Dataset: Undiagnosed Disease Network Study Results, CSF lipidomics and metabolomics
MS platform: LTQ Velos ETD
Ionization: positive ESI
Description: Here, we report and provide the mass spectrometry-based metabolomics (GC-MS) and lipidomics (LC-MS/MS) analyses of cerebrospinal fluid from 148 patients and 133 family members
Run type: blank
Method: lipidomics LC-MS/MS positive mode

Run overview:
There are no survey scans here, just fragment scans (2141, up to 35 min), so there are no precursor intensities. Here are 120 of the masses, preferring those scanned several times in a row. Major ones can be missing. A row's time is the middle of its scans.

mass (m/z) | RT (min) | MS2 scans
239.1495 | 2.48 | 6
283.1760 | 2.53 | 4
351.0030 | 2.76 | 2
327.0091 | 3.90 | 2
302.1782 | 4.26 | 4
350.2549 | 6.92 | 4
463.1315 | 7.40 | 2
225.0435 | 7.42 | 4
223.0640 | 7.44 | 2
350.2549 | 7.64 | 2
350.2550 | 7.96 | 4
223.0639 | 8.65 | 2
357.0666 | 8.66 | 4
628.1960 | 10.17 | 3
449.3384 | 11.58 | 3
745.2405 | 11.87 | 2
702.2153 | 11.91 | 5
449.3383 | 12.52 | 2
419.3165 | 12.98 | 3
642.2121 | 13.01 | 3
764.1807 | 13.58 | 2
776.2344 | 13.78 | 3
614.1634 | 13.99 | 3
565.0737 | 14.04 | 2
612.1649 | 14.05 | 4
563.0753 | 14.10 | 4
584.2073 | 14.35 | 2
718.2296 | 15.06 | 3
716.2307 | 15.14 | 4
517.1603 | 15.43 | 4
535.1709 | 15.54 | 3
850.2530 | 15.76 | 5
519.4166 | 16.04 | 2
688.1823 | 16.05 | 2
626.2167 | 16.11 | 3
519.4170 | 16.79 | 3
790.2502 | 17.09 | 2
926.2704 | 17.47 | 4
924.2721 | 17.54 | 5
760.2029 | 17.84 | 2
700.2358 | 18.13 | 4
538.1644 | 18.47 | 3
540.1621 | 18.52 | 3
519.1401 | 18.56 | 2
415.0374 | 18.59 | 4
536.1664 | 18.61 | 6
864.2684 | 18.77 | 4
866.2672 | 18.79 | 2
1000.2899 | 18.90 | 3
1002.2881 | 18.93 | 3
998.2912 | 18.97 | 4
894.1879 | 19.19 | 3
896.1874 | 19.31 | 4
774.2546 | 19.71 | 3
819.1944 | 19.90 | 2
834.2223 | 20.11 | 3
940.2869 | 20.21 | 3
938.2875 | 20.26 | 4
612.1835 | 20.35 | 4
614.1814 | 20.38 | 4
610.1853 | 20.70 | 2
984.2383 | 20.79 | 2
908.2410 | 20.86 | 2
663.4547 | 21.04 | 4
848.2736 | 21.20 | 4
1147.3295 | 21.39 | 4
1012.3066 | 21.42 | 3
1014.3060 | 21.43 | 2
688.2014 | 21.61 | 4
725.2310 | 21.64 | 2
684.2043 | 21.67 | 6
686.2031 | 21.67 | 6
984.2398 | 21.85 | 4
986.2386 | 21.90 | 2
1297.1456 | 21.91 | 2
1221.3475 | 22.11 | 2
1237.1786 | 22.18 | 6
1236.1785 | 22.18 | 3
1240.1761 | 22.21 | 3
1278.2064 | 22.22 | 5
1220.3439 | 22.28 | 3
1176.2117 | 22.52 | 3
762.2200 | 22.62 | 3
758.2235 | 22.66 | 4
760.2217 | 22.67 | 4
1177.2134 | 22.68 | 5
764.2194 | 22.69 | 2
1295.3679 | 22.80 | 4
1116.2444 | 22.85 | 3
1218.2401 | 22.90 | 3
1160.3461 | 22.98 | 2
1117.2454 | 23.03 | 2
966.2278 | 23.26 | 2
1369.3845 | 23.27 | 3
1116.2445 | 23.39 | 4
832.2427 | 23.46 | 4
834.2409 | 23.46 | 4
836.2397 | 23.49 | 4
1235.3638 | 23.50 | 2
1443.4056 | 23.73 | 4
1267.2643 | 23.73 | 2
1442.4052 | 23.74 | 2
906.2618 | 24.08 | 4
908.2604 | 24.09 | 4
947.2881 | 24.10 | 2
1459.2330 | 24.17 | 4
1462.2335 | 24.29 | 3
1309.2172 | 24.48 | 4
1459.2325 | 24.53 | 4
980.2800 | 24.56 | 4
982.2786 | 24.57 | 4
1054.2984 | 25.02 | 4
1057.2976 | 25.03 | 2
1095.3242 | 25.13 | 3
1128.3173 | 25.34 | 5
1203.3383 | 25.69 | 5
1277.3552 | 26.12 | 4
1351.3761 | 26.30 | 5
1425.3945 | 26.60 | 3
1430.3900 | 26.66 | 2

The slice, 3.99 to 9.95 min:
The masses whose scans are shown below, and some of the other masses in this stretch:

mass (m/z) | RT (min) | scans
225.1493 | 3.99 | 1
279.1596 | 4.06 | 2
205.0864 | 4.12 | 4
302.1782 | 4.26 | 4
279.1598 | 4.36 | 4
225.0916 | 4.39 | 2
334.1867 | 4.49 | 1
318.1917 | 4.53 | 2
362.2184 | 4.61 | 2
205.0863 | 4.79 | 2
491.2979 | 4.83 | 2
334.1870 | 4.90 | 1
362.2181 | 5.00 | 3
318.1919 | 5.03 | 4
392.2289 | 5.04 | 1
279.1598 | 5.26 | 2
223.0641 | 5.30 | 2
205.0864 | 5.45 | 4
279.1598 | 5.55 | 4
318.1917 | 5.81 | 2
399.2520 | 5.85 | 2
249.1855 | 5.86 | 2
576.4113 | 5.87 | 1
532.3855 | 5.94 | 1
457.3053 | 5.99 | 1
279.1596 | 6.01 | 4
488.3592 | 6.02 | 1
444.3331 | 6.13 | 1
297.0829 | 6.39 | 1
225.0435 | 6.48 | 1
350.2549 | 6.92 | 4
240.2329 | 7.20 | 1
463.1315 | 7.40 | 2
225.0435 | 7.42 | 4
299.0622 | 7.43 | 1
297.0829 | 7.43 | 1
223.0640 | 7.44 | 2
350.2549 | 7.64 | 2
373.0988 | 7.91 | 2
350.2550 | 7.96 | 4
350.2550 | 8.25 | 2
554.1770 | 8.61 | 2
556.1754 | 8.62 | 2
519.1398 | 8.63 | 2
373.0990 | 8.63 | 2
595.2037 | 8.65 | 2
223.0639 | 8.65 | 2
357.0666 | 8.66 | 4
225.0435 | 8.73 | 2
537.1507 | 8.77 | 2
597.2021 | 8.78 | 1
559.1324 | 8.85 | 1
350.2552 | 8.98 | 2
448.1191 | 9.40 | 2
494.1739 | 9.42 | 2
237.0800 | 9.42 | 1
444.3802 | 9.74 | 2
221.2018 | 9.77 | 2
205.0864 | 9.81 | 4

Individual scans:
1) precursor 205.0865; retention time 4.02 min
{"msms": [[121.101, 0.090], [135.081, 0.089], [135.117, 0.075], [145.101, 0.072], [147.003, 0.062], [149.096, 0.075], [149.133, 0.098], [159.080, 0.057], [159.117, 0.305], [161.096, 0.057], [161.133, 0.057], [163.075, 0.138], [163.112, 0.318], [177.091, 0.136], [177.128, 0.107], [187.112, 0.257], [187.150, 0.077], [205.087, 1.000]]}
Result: Tentative composition C12H13O3+. This scan alone may not settle the call.

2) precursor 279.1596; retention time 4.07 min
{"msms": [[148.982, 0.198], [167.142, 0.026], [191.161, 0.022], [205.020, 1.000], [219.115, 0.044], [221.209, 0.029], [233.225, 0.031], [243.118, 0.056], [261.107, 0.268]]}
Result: The ion is C16H23O4+. This scan alone may not settle the call. Some main peaks are unassigned, so the spectrum may be mixed.

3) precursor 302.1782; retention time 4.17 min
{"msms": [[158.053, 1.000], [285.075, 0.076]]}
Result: Tentative composition C16H21FN5+. This scan alone may not settle the call. Confidence 0.70.
Candidates for C16H20FN5 [M+H]+, with the chance of each:
20% Indaziflam, Cc1ccc2c(c1)C(Nc1nc(N)nc(C(C)F)n1)C(C)C2
80% something else

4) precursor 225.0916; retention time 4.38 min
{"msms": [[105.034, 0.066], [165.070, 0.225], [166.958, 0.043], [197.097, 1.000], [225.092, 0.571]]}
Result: Tentatively methyl 2-hydroxy-2,2-diphenylacetate, COC(=O)C(O)(c1ccccc1)c1ccccc1 (C15H14O3, [M+H-H2O]+). Confidence 0.69.
Fragment ions:
m/z 105.034 C7H5O+
m/z 165.070 C13H9+
m/z 197.097 C14H13O+
m/z 225.092 C15H13O2+ (precursor)
Candidates for C15H14O3 [M+H-H2O]+, with the chance of each:
69% methyl 2-hydroxy-2,2-diphenylacetate, COC(=O)C(O)(c1ccccc1)c1ccccc1
31% something else

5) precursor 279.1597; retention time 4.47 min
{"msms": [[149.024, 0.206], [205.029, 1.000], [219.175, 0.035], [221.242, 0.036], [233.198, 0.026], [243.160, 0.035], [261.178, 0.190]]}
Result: The ion is C16H23O4+. This scan alone may not settle the call. Some main peaks are unassigned, so the spectrum may be mixed.

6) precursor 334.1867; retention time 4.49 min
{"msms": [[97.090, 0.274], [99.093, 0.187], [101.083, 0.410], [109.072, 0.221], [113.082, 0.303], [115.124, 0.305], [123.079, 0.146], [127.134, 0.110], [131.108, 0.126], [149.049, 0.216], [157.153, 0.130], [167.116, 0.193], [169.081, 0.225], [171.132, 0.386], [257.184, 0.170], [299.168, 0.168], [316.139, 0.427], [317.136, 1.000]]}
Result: Mass differences fit C8H13NO5 to 131.108. Fragments with one fitting formula: 131.108 C7H15O2+, 115.124 C6H15N2+, 99.093 C5H11N2+.

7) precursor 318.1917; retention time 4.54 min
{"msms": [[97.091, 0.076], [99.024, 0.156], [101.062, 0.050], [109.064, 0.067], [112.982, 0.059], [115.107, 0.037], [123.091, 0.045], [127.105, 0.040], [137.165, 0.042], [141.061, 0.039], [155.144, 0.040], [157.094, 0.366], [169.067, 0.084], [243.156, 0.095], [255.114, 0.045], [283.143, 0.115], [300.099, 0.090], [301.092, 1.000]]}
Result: The ion is C15H28NO6+. This scan alone may not settle the call. Some main peaks are unassigned, so the spectrum may be mixed.

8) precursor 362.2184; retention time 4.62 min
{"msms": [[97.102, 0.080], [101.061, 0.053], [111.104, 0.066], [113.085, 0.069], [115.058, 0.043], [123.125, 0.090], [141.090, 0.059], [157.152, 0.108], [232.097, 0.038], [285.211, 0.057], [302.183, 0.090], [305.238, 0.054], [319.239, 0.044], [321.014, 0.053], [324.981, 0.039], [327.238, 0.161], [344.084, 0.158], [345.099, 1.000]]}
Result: The ion is C17H32NO7+. This scan alone may not settle the call. Some main peaks are unassigned, so the spectrum may be mixed.

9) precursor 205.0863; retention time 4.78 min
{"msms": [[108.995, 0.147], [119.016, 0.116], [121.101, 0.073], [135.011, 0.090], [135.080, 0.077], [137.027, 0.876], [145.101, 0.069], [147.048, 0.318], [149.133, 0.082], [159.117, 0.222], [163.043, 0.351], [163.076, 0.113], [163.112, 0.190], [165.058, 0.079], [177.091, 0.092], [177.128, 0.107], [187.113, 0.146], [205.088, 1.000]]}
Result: Tentative composition C12H13O3+.

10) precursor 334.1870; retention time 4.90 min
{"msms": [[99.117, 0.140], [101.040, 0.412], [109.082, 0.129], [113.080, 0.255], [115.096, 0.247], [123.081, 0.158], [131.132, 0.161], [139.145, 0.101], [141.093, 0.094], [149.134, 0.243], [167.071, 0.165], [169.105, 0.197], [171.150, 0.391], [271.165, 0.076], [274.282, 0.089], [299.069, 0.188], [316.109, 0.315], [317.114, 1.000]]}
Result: Fragments with one fitting formula: 149.134 C11H17+, 141.093 C8H13O2+, 101.040 C8H5+, 99.117 C7H15+.

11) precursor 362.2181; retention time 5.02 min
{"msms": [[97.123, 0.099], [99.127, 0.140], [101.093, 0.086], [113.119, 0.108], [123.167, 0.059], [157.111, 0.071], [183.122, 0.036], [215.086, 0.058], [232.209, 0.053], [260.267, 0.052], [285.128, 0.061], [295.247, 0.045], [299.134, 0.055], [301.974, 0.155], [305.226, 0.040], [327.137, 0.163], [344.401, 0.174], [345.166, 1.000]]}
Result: The ion is C17H32NO7+. This scan alone may not settle the call. Some main peaks are unassigned, so the spectrum may be mixed.

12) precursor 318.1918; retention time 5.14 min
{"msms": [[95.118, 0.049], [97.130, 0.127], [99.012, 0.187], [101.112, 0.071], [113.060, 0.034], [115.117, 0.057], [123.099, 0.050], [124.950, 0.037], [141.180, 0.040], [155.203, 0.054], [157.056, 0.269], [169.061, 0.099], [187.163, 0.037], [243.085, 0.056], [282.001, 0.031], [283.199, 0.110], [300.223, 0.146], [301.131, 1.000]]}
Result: The ion is C15H28NO6+. This scan alone may not settle the call. Some main peaks are unassigned, so the spectrum may be mixed.

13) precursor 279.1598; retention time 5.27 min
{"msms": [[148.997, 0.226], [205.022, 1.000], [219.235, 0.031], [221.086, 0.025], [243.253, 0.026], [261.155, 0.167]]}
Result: The ion is C16H23O4+. This scan alone may not settle the call. Some main peaks are unassigned, so the spectrum may be mixed.

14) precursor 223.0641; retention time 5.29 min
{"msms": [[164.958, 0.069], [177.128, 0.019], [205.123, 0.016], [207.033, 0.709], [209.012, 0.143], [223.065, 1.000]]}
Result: Likely siloxane background ion. Confidence 0.95.

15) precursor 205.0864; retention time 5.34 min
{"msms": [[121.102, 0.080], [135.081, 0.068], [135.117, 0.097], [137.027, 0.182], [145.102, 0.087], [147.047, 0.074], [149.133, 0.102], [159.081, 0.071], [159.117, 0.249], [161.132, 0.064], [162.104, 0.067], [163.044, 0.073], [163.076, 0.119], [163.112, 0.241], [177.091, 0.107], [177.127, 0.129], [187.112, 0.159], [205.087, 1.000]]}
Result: Tentative composition C12H13O3+.

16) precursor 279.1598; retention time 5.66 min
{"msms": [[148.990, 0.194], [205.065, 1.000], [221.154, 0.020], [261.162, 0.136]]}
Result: The ion is C16H23O4+. This scan alone may not settle the call. Some main peaks are unassigned, so the spectrum may be mixed.

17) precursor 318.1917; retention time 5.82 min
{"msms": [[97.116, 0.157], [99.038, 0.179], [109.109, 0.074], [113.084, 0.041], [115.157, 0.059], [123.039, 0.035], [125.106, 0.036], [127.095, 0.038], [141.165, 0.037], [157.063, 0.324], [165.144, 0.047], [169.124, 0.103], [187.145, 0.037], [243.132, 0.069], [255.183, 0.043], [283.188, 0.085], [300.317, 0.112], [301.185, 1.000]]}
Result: The ion is C15H28NO6+. This scan alone may not settle the call. Some main peaks are unassigned, so the spectrum may be mixed.

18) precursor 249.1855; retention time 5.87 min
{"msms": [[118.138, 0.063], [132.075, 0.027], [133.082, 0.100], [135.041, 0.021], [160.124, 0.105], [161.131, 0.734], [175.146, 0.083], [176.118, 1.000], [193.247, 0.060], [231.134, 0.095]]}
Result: C16H25O2+; most likely C16H24O2 as [M+H]+. No structure assigned. This scan alone may not settle the call. Confidence 0.72.
Fragment ions:
m/z 161.131 C12H17+

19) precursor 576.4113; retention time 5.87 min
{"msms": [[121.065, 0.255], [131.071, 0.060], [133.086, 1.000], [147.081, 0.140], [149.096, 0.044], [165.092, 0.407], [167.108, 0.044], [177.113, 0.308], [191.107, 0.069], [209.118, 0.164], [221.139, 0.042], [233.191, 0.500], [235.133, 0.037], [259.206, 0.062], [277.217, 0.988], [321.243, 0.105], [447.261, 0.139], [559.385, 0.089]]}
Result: Tentatively Anapoe-X-114, CC(C)(C)CC(C)(C)c1ccc(OCCOCCOCCOCCOCCOCCOCCOCCO)cc1 (C30H54O9, [M+NH4]+). Confidence 0.61. Class: Benzene and substituted derivatives.
Fragment ions:
m/z 121.065 C8H9O+
m/z 131.071 C6H11O3+
m/z 133.086 C6H13O3+
m/z 147.081 C10H11O+
m/z 149.096 C10H13O+
m/z 165.092 C10H13O2+
m/z 167.108 C10H15O2+
m/z 177.113 C8H17O4+
m/z 191.107 C12H15O2+
m/z 209.118 C12H17O3+
m/z 221.139 C10H21O5+
m/z 233.191 C16H25O+
m/z 259.206 C18H27O+
m/z 277.217 C18H29O2+
m/z 447.261 C22H39O9+
m/z 559.385 C30H55O9+
Candidates for C30H54O9 [M+NH4]+, with the chance of each:
61% Anapoe-X-114, CC(C)(C)CC(C)(C)c1ccc(OCCOCCOCCOCCOCCOCCOCCOCCO)cc1
39% something else

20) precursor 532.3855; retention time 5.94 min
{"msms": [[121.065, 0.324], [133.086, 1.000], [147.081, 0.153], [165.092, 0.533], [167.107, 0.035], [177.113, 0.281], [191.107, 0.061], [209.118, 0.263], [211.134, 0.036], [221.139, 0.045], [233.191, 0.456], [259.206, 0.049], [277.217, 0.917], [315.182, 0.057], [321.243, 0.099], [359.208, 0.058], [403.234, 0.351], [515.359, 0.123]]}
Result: Tentatively CC(C)(C)CC(C)(C)c1ccc(OCCOCCOCCOCCOCCOCCOCCO)cc1 (C28H50O8, [M+NH4]+). Confidence 0.64. Class: Benzene and substituted derivatives. This scan alone may not settle the call.
Fragment ions:
m/z 121.065 C8H9O+
m/z 147.081 C10H11O+
m/z 165.092 C10H13O2+
m/z 191.107 C12H15O2+
m/z 209.118 C12H17O3+
m/z 233.191 C16H25O+
m/z 259.206 C18H27O+
m/z 277.217 C18H29O2+
m/z 315.182 C16H27O6+
m/z 359.208 C18H31O7+
m/z 403.234 C20H35O8+
m/z 515.359 C28H51O8+
Candidates for C28H50O8 [M+NH4]+, with the chance of each:
64% CC(C)(C)CC(C)(C)c1ccc(OCCOCCOCCOCCOCCOCCOCCO)cc1
36% something else

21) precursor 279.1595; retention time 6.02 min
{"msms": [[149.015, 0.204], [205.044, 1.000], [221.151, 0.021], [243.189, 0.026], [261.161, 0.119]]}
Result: The ion is C16H23O4+. This scan alone may not settle the call. Some main peaks are unassigned, so the spectrum may be mixed.

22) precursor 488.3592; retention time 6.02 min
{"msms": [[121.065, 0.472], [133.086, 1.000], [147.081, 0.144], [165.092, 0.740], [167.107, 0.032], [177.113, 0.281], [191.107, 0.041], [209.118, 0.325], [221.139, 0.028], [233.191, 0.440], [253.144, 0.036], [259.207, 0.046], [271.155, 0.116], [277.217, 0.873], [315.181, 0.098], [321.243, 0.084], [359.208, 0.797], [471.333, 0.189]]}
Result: Likely CC(C)(C)CC(C)(C)c1ccc(OCCOCCOCCOCCOCCOCCO)cc1 (C26H46O7, [M+NH4]+). Confidence 0.73. Class: Benzene and substituted derivatives.
Fragment ions:
m/z 121.065 C8H9O+
m/z 147.081 C10H11O+
m/z 165.092 C10H13O2+
m/z 191.107 C12H15O2+
m/z 209.118 C12H17O3+
m/z 233.191 C16H25O+ from *CCOc1ccc(C(C)(C)CC(C)(C)C)cc1
m/z 259.207 C18H27O+
m/z 271.155 C14H23O5+
m/z 315.181 C16H27O6+
m/z 359.208 C18H31O7+ from *c1ccc(OCCOCCOCCOCCOCCOCCO)cc1
m/z 471.333 C26H47O7+
Candidates for C26H46O7 [M+NH4]+, with the chance of each:
73% CC(C)(C)CC(C)(C)c1ccc(OCCOCCOCCOCCOCCOCCO)cc1
27% something else

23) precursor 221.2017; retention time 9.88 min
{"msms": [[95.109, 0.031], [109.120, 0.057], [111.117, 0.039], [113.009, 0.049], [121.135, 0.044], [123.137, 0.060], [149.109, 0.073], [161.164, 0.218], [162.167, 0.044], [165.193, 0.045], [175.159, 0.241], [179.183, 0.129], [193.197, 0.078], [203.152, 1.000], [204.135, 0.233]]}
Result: Mass differences fit C2H6O to 175.159.

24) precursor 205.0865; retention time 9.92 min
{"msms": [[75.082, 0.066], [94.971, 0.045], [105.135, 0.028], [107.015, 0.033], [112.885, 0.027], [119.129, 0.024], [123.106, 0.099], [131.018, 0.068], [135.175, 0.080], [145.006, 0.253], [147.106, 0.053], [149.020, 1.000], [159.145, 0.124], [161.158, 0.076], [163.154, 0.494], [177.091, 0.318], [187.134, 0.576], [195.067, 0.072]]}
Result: Tentative composition C12H13O3+. This scan alone may not settle the call. Some main peaks are unassigned, so the spectrum may be mixed.

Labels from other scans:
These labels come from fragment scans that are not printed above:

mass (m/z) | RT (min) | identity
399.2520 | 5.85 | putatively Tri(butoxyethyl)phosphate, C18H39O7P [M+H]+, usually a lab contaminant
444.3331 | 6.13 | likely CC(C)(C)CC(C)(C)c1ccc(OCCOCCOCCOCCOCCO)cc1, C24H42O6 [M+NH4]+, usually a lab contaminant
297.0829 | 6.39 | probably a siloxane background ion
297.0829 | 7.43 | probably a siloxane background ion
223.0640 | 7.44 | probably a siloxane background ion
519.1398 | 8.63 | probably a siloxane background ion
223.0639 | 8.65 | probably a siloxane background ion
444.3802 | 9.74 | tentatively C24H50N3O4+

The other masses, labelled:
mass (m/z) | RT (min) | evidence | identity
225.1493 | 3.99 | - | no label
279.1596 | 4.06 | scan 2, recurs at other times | probably C16H23O4+ (the spectrum may be mixed) (perhaps background, or a peak's tail)
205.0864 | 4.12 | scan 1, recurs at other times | tentatively C12H13O3+ (perhaps background, or a peak's tail)
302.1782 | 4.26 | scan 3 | tentatively C16H21FN5+
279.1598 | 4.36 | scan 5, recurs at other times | probably C16H23O4+ (the spectrum may be mixed) (perhaps background, or a peak's tail)
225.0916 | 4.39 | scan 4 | tentatively methyl 2-hydroxy-2,2-diphenylacetate, C15H14O3 [M+H-H2O]+
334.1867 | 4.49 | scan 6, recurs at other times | no label (perhaps background, or a peak's tail)
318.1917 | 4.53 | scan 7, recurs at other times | probably C15H28NO6+ (the spectrum may be mixed) (perhaps background, or a peak's tail)
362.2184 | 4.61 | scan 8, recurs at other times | probably C17H32NO7+ (the spectrum may be mixed) (perhaps background, or a peak's tail)
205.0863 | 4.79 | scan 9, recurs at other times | tentatively C12H13O3+ (perhaps background, or a peak's tail)
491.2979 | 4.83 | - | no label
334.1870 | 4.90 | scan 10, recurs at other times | no label (perhaps background, or a peak's tail)
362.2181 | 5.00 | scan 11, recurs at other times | probably C17H32NO7+ (the spectrum may be mixed) (perhaps background, or a peak's tail)
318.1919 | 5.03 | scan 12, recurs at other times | probably C15H28NO6+ (the spectrum may be mixed) (perhaps background, or a peak's tail)
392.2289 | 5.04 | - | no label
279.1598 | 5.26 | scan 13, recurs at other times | probably C16H23O4+ (the spectrum may be mixed) (perhaps background, or a peak's tail)
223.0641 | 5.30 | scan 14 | probably a siloxane background ion
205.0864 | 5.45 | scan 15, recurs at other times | tentatively C12H13O3+ (perhaps background, or a peak's tail)
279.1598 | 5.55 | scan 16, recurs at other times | probably C16H23O4+ (the spectrum may be mixed) (perhaps background, or a peak's tail)
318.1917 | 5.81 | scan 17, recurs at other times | probably C15H28NO6+ (the spectrum may be mixed) (perhaps background, or a peak's tail)
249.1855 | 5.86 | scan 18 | probably C16H24O2 [M+H]+
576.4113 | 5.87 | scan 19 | tentatively Anapoe-X-114, C30H54O9 [M+NH4]+, usually a lab contaminant
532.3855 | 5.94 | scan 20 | tentatively CC(C)(C)CC(C)(C)c1ccc(OCCOCCOCCOCCOCCOCCOCCO)cc1, C28H50O8 [M+NH4]+, usually a lab contaminant
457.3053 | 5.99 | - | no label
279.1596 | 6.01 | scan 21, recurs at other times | probably C16H23O4+ (the spectrum may be mixed) (perhaps background, or a peak's tail)
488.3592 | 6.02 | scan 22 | likely CC(C)(C)CC(C)(C)c1ccc(OCCOCCOCCOCCOCCOCCO)cc1, C26H46O7 [M+NH4]+, usually a lab contaminant
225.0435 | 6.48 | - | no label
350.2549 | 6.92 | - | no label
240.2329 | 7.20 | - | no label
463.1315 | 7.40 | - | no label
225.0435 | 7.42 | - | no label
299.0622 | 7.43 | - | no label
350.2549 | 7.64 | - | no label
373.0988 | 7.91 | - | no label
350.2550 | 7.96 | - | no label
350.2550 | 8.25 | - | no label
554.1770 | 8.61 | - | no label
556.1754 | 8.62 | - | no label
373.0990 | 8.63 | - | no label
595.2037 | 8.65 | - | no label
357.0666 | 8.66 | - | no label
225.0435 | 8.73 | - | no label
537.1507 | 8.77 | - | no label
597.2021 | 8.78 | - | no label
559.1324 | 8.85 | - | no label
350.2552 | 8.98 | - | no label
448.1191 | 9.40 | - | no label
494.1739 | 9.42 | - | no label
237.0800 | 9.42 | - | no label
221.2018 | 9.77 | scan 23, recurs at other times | no label (perhaps background, or a peak's tail)
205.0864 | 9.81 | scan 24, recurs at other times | tentatively C12H13O3+ (the spectrum may be mixed) (perhaps background, or a peak's tail)